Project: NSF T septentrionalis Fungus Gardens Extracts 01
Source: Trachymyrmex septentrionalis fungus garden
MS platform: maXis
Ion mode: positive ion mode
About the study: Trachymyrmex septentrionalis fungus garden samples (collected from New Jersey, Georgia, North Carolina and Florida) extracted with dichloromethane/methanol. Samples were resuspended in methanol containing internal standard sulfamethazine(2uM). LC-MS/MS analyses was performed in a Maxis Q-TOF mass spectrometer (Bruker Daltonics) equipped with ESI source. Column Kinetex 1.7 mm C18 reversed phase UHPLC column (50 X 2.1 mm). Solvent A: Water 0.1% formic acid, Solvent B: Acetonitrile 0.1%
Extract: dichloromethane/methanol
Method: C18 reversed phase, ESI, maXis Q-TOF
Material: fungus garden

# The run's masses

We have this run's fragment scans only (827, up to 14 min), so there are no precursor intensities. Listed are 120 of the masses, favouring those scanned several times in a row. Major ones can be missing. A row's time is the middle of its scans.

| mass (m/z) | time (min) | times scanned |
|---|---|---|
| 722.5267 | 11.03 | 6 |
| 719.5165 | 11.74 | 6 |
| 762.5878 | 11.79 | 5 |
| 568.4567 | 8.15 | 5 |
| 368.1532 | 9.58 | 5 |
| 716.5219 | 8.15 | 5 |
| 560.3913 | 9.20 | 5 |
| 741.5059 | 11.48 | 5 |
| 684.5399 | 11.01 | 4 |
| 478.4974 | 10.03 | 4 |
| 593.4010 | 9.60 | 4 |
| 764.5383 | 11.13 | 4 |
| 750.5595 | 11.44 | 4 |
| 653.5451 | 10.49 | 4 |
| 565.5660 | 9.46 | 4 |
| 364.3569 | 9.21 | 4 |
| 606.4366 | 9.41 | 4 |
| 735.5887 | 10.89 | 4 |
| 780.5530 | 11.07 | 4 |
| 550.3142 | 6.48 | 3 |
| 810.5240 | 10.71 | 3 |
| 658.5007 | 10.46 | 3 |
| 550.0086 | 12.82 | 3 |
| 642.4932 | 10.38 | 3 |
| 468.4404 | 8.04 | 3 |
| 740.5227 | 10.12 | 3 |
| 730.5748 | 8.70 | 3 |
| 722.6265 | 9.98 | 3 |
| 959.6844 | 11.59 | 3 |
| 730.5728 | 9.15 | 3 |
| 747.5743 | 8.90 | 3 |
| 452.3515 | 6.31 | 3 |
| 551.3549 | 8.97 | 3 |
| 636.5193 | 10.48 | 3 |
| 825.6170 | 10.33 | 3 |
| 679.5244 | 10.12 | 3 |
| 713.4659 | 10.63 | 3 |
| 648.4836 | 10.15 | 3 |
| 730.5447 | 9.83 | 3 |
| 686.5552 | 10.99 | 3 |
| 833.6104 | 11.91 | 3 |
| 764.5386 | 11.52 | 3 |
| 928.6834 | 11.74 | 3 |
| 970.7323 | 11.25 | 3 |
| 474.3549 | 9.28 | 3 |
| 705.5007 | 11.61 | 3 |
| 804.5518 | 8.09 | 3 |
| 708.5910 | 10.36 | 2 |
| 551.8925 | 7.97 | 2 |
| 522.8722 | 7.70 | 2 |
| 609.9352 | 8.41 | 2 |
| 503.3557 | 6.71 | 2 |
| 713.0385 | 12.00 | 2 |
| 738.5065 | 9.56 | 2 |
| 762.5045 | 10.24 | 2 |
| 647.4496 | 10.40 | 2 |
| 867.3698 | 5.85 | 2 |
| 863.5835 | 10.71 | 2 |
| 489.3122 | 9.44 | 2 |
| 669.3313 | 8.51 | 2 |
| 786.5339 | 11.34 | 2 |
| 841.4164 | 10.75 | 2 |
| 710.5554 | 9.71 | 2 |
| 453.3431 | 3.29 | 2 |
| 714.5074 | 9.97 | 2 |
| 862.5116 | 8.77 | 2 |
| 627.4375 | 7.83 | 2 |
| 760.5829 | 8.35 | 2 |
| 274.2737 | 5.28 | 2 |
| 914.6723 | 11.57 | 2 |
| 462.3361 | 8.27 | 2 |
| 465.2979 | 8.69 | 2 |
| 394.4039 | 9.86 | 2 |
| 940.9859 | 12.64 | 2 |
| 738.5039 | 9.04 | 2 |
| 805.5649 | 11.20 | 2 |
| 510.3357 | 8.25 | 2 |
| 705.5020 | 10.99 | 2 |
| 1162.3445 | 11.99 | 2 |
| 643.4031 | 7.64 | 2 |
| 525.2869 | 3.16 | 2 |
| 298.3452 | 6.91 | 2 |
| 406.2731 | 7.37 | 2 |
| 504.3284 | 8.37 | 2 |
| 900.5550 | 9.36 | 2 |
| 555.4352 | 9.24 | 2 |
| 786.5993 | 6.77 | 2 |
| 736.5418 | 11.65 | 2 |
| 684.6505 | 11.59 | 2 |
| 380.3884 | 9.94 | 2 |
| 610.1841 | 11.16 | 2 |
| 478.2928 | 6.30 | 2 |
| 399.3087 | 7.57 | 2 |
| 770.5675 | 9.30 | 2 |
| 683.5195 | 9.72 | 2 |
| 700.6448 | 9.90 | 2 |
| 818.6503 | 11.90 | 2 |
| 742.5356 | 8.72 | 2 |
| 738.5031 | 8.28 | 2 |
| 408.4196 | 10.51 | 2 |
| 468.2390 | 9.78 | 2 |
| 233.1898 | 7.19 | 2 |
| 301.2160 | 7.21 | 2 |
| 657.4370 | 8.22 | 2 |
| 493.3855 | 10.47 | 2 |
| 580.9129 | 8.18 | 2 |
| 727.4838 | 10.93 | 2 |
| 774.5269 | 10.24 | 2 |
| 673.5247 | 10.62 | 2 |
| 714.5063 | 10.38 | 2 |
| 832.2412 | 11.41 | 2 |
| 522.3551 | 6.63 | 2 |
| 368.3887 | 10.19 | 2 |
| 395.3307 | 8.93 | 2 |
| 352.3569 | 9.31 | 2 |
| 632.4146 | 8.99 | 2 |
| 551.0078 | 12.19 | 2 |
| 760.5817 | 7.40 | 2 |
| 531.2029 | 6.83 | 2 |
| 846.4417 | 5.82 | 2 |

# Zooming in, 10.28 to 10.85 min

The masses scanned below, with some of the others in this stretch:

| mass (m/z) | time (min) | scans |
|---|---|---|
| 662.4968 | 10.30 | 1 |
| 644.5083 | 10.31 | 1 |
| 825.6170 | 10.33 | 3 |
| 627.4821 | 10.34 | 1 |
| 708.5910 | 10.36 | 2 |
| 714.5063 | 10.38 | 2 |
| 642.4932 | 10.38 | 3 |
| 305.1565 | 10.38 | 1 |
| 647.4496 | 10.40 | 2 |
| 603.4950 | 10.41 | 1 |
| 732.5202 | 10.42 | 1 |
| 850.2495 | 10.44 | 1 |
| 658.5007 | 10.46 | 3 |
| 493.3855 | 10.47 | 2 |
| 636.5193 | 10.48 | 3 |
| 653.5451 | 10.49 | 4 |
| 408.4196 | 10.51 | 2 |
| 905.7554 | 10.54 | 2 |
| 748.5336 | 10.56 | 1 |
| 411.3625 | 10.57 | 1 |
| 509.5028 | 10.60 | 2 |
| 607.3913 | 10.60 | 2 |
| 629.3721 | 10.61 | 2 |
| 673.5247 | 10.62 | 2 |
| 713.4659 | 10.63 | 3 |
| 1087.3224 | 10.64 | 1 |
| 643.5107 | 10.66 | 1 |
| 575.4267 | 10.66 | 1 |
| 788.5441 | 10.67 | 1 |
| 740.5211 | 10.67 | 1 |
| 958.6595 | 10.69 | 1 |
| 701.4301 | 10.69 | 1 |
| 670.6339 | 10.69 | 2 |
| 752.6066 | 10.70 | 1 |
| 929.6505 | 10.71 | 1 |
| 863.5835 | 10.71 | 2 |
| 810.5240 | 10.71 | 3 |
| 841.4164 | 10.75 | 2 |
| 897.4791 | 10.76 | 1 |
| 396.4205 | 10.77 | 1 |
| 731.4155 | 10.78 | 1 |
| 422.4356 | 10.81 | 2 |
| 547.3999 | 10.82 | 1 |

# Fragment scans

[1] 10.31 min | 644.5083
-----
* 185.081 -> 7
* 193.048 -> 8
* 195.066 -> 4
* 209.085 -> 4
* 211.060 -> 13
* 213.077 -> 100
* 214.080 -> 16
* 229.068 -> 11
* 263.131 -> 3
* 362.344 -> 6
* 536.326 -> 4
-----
A weak lead: HexCer 30:1;O2, C36H69NO8, [M+H]+. A better scan would help confirm this. Confidence 0.66.
Fragment ions: 213.077: C13H11NO2+•; 211.060: C10H11O5+; 193.048: C10H9O4+; 185.081: C9H13O4+

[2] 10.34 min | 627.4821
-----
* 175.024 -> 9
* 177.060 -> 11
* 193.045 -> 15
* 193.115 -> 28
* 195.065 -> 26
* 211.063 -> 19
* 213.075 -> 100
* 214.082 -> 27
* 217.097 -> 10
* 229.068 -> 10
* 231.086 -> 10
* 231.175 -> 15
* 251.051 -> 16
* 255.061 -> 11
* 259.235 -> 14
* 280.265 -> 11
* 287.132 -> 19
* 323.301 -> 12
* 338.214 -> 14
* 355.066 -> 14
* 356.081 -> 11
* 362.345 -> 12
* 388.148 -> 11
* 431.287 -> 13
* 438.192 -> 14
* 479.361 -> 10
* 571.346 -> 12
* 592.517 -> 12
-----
Tentative composition C36H67O8+. This ion alone may not settle the call. Much of the strong signal is not assigned to this ion.

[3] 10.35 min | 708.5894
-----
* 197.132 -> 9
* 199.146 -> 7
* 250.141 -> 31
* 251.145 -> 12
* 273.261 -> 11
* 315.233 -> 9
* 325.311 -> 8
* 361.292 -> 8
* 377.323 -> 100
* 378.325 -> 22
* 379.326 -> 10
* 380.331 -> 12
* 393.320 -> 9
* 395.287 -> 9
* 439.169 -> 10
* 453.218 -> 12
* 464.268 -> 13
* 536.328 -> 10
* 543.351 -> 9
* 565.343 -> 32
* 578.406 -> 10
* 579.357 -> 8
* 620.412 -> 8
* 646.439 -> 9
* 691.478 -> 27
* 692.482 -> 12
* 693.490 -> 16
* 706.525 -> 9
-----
Tentative composition C46H78NO4+. A better scan would help confirm this. Much of the strong signal is not assigned to this ion.

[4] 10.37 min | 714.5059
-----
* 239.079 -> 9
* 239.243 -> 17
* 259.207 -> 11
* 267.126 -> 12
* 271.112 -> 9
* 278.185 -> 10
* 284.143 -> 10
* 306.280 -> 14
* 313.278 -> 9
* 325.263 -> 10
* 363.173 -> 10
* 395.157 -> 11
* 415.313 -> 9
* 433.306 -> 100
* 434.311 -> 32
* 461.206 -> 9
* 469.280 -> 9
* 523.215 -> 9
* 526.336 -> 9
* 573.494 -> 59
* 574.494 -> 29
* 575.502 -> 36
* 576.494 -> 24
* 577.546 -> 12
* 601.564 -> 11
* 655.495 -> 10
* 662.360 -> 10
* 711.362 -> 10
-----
Probably PE 34:3, C39H72NO8P, as [M+H]+. Confidence 0.75.
Fragment ions: 655.495: C37H70NO6P+•; 575.502: C37H67O4+; 574.494: C33H69NO4P+; 433.306: C23H46O5P+; 306.280: C20H36NO+; 284.143: C21H18N+; 271.112: C20H15O+; 267.126: C17H17NO2+•

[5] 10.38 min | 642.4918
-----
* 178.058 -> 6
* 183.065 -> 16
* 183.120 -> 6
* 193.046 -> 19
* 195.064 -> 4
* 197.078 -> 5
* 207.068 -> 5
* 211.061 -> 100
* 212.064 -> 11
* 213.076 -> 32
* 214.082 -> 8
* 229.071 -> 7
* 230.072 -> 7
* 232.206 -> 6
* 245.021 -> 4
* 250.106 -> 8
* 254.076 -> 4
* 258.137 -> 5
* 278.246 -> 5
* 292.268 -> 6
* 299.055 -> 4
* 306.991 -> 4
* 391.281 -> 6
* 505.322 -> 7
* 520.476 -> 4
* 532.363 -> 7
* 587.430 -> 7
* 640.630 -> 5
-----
Tentative composition C36H68NO8+. This ion alone may not settle the call.

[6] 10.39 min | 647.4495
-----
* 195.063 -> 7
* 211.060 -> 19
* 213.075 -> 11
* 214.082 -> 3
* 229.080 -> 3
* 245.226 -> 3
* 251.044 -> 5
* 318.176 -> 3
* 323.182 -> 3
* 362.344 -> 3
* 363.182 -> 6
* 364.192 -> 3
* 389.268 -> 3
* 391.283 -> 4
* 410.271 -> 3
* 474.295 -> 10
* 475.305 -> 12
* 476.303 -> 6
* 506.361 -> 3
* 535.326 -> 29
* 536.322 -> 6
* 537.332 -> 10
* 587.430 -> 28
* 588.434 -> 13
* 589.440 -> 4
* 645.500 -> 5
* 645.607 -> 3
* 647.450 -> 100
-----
Tentative composition C36H64NaO8+. A better scan would help confirm this. Confidence 0.71.
Fragment ions: 647.450: C36H64NaO8+ (precursor); 474.295: C26H43NaO6+•; 389.268: C24H37O4+; 323.182: C16H28NaO5+; 245.226: C18H29+; 213.075: C10H13O5+; 211.060: C10H11O5+; 195.063: C8H12NaO4+

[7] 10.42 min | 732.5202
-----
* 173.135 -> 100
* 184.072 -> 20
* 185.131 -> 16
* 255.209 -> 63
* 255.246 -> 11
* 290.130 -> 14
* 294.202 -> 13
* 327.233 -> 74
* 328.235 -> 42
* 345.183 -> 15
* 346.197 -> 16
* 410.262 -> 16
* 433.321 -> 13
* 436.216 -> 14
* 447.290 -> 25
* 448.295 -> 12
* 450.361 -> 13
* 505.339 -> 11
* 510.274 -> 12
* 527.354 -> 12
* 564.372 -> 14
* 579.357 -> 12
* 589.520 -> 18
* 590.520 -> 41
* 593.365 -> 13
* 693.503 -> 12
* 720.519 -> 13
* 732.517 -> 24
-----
Ion formula C46H70NO6+; adduct and structure open. A better scan would help confirm this.

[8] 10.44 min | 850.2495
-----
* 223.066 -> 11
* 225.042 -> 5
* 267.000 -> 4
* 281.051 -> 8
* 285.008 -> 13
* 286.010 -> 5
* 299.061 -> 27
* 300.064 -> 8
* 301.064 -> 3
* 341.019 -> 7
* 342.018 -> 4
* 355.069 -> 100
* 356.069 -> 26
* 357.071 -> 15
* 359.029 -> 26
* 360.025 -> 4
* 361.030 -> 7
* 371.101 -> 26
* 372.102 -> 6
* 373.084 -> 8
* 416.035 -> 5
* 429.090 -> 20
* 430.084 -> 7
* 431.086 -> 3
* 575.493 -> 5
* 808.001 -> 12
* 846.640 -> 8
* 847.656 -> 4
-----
Likely siloxane background ion. Confidence 0.95.

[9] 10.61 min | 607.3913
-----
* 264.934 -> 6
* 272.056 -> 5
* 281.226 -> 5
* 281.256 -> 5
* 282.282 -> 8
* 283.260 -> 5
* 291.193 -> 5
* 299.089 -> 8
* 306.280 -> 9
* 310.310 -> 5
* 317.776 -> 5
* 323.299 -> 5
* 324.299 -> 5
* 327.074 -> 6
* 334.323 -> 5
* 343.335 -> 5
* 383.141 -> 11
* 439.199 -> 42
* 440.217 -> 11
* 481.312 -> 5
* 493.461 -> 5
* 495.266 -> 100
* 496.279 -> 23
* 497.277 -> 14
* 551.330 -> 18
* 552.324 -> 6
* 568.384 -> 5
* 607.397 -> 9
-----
Tentative composition C38H56O4P+. A better scan would help confirm this. Confidence 0.80.
Fragment ions: 607.397: C38H56O4P+ (precursor); 551.330: C34H48O4P+; 495.266: C30H40O4P+; 383.141: C22H24O4P+; 343.335: C25H43+; 281.226: C21H29+

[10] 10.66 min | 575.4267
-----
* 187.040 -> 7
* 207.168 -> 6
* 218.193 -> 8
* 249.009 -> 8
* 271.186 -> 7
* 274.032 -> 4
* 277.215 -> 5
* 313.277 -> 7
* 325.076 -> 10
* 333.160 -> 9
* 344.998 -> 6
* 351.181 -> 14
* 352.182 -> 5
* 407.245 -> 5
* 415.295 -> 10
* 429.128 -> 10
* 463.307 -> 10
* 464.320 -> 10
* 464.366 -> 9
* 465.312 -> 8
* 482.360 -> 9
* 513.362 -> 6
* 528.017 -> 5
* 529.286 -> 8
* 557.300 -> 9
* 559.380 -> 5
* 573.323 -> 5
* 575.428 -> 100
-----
Tentative composition C33H60NaO6+. A better scan would help confirm this.

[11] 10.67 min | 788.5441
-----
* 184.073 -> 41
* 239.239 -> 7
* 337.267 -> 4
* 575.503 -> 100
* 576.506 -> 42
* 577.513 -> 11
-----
[M+H]+ of PS 36:2, C42H78NO10P. Confidence 0.93.
Fragment ions: 575.503: C37H67O4+; 184.073: C5H15NO4P+

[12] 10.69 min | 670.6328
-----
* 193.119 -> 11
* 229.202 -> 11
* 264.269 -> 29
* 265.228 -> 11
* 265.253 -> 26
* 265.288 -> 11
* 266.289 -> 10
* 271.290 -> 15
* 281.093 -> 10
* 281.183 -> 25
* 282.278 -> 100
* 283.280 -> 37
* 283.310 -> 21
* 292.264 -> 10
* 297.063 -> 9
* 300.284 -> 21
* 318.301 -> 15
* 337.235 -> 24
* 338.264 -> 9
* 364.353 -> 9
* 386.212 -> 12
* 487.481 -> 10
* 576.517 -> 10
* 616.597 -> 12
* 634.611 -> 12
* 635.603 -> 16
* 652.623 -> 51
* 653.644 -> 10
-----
Probably Cer 41:0;O4, C41H83NO5, as [M+H]+. Confidence 0.75.
Fragment ions: 652.623: C41H82NO4+; 634.611: C41H80NO3+; 318.301: C18H40NO3+; 292.264: C19H34NO+; 282.278: C18H36NO+; 265.288: C19H37+; 265.253: C18H33O+; 264.269: C18H34N+

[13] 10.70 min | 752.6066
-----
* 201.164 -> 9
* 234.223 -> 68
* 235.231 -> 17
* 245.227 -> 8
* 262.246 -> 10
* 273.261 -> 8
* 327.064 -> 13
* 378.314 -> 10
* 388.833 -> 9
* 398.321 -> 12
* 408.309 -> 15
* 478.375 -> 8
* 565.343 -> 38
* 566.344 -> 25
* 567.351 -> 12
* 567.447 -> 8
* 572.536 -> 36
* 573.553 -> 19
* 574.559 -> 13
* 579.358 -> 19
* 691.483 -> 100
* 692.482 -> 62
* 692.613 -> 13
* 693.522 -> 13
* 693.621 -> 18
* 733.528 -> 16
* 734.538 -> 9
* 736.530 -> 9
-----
Ion formula C44H82NO8+; adduct and structure open. A better scan would help confirm this. Much of the strong signal is not assigned to this ion.

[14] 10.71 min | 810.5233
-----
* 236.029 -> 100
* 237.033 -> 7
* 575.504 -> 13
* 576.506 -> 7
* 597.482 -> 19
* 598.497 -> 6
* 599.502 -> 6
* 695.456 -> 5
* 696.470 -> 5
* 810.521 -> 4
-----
Appears at about the same time as scan 11, and the two masses fit one molecule, C42H78NO10P, as [M+H]+ there and [M+Na]+ here. That would make the ion C42H78NNaO10P+.
Fragment ions: 810.521: C42H78NNaO10P+ (precursor); 575.504: C37H67O4+; 236.029: C5H12NNaO6P+

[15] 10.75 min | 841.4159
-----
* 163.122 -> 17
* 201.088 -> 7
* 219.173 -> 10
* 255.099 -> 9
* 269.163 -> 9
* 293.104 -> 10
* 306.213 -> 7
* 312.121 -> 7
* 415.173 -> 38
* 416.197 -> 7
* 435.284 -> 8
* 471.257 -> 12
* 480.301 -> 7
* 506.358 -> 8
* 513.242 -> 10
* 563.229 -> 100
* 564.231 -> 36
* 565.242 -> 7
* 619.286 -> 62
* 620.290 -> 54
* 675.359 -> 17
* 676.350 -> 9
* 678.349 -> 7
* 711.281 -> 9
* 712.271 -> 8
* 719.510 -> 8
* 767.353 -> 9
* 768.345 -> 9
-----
Tentative composition C49H61O12+. A better scan would help confirm this.

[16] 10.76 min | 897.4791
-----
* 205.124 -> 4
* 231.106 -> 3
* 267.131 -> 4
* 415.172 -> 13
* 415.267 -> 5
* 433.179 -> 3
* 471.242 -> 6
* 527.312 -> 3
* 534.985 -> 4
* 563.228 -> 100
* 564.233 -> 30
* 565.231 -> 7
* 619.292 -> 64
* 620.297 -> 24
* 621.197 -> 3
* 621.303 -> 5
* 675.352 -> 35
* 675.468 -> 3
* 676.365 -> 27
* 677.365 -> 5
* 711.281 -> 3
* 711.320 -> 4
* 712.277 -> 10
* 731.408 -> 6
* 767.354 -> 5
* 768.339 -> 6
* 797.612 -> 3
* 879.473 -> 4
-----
Tentative composition C53H69O12+. Confidence 0.57.
Fragment ions: 731.408: C51H55O4+; 677.365: C40H53O9+; 675.352: C40H51O9+; 619.292: C36H43O9+; 563.228: C32H35O9+; 471.242: C20H39O12+; 415.267: C22H39O7+
Candidates for C53H68O12 [M+H]+, with the chance of each: CC(C)(C)c1cc(CCC(=O)OCC(COC(=O)CCc2ccc(O)cc2)(COC(=O)CCc2ccc(O)cc2)COC(=O)CCc2cc(C(C)(C)C)c(O)c(C(C)(C)C)c2)ccc1O (in silico), p=14%; none of these, p=86%

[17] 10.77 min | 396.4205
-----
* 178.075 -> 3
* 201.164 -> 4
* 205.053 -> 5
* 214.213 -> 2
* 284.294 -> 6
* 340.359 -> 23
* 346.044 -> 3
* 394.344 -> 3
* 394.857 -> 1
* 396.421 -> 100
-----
Tentative composition C26H54NO+.

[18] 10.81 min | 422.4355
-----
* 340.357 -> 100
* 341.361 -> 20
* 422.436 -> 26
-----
Likely N-cyclohexyldocosanamide, CCCCCCCCCCCCCCCCCCCCCC(=O)NC1CCCCC1 or a close isomer (C28H55NO, [M+H]+). Confidence 0.74.
Fragment ions: 422.436: C28H56NO+ (precursor); 340.357: C22H46NO+

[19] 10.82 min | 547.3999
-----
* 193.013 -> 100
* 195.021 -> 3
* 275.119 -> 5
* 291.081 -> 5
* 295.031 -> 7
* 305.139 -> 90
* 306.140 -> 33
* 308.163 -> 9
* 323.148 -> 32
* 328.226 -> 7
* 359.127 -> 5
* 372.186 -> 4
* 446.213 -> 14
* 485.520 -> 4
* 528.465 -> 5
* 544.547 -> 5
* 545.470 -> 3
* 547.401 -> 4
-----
Ion C33H55O6+, likely [M+H]+ of C33H54O6; structure open. Confidence 0.95. Class: Benzene and substituted derivatives.
Fragment ions: 547.401: C33H55O6+ (precursor); 323.148: C17H23O6+; 305.139: C17H21O5+; 193.013: C9H5O5+
Candidates for C33H54O6 [M+H]+, with the chance of each: Tris(2-ethylhexyl)trimellitate, CCCCC(CC)COC(=O)c1ccc(C(=O)OCC(CC)CCCC)c(C(=O)OCC(CC)CCCC)c1, p=27%; trioctyl benzene-1,2,4-tricarboxylate, CCCCCCCCOC(=O)c1ccc(C(=O)OCCCCCCCC)c(C(=O)OCCCCCCCC)c1, p=19%; tris(6-methylheptyl) benzene-1,2,4-tricarboxylate, CC(C)CCCCCOC(=O)c1ccc(C(=O)OCCCCCC(C)C)c(C(=O)OCCCCCC(C)C)c1, p=5%; trioctan-2-yl benzene-1,2,4-tricarboxylate, CCCCCCC(C)OC(=O)c1ccc(C(=O)OC(C)CCCCCC)c(C(=O)OC(C)CCCCCC)c1, p=4%; none of these, p=45%

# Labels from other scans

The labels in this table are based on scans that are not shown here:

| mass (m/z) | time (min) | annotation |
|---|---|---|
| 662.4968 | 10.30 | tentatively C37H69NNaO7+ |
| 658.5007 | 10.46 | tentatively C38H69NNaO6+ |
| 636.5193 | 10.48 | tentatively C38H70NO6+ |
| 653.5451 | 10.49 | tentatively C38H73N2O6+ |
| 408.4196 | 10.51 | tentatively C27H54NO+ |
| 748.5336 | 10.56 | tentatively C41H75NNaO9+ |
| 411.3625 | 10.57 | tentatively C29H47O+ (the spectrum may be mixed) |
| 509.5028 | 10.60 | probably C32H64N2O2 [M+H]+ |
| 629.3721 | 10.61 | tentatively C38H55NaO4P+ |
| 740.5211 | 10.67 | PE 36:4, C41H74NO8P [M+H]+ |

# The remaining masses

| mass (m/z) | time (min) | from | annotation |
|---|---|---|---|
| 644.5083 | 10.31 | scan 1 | tentatively HexCer 30:1;O2, C36H69NO8 [M+H]+ |
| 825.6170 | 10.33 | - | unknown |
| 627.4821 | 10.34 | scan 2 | tentatively C36H67O8+ (the spectrum may be mixed) |
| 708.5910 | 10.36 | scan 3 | tentatively C46H78NO4+ (the spectrum may be mixed) |
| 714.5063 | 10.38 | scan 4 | likely PE 34:3, C39H72NO8P [M+H]+ |
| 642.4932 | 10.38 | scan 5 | tentatively C36H68NO8+ |
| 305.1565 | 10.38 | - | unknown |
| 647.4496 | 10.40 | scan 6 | tentatively C36H64NaO8+ |
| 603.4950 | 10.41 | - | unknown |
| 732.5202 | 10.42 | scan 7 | probably C46H70NO6+ |
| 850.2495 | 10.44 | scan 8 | probably a siloxane background ion |
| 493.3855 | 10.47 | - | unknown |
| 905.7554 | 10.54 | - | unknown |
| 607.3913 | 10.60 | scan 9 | tentatively C38H56O4P+ |
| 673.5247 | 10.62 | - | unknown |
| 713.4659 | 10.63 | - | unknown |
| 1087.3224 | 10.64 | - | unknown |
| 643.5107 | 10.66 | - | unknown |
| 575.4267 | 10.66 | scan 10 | tentatively C33H60NaO6+ |
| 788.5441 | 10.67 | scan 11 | PS 36:2, C42H78NO10P [M+H]+ |
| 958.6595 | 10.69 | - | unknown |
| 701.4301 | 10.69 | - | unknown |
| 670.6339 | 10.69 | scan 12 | likely Cer 41:0;O4, C41H83NO5 [M+H]+ |
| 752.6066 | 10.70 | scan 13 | probably C44H82NO8+ (the spectrum may be mixed) |
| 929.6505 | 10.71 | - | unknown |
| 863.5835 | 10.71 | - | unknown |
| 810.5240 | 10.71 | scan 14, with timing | probably [M+Na]+ of the molecule that gives 788.5441 (PS 36:2) |
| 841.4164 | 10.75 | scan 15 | tentatively C49H61O12+ |
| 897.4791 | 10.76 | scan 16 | tentatively C53H69O12+ |
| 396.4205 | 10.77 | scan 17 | tentatively C26H54NO+ |
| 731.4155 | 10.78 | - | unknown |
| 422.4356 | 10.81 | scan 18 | likely N-cyclohexyldocosanamide or an isomer, C28H55NO [M+H]+, usually a lab contaminant |
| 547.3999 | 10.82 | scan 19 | probably C33H54O6 [M+H]+ |

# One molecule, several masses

- At 10.67 min, 2 masses probably come from one molecule, PS 36:2 (C42H78NO10P): 788.5441 [M+H]+ and 810.5240 [M+Na]+.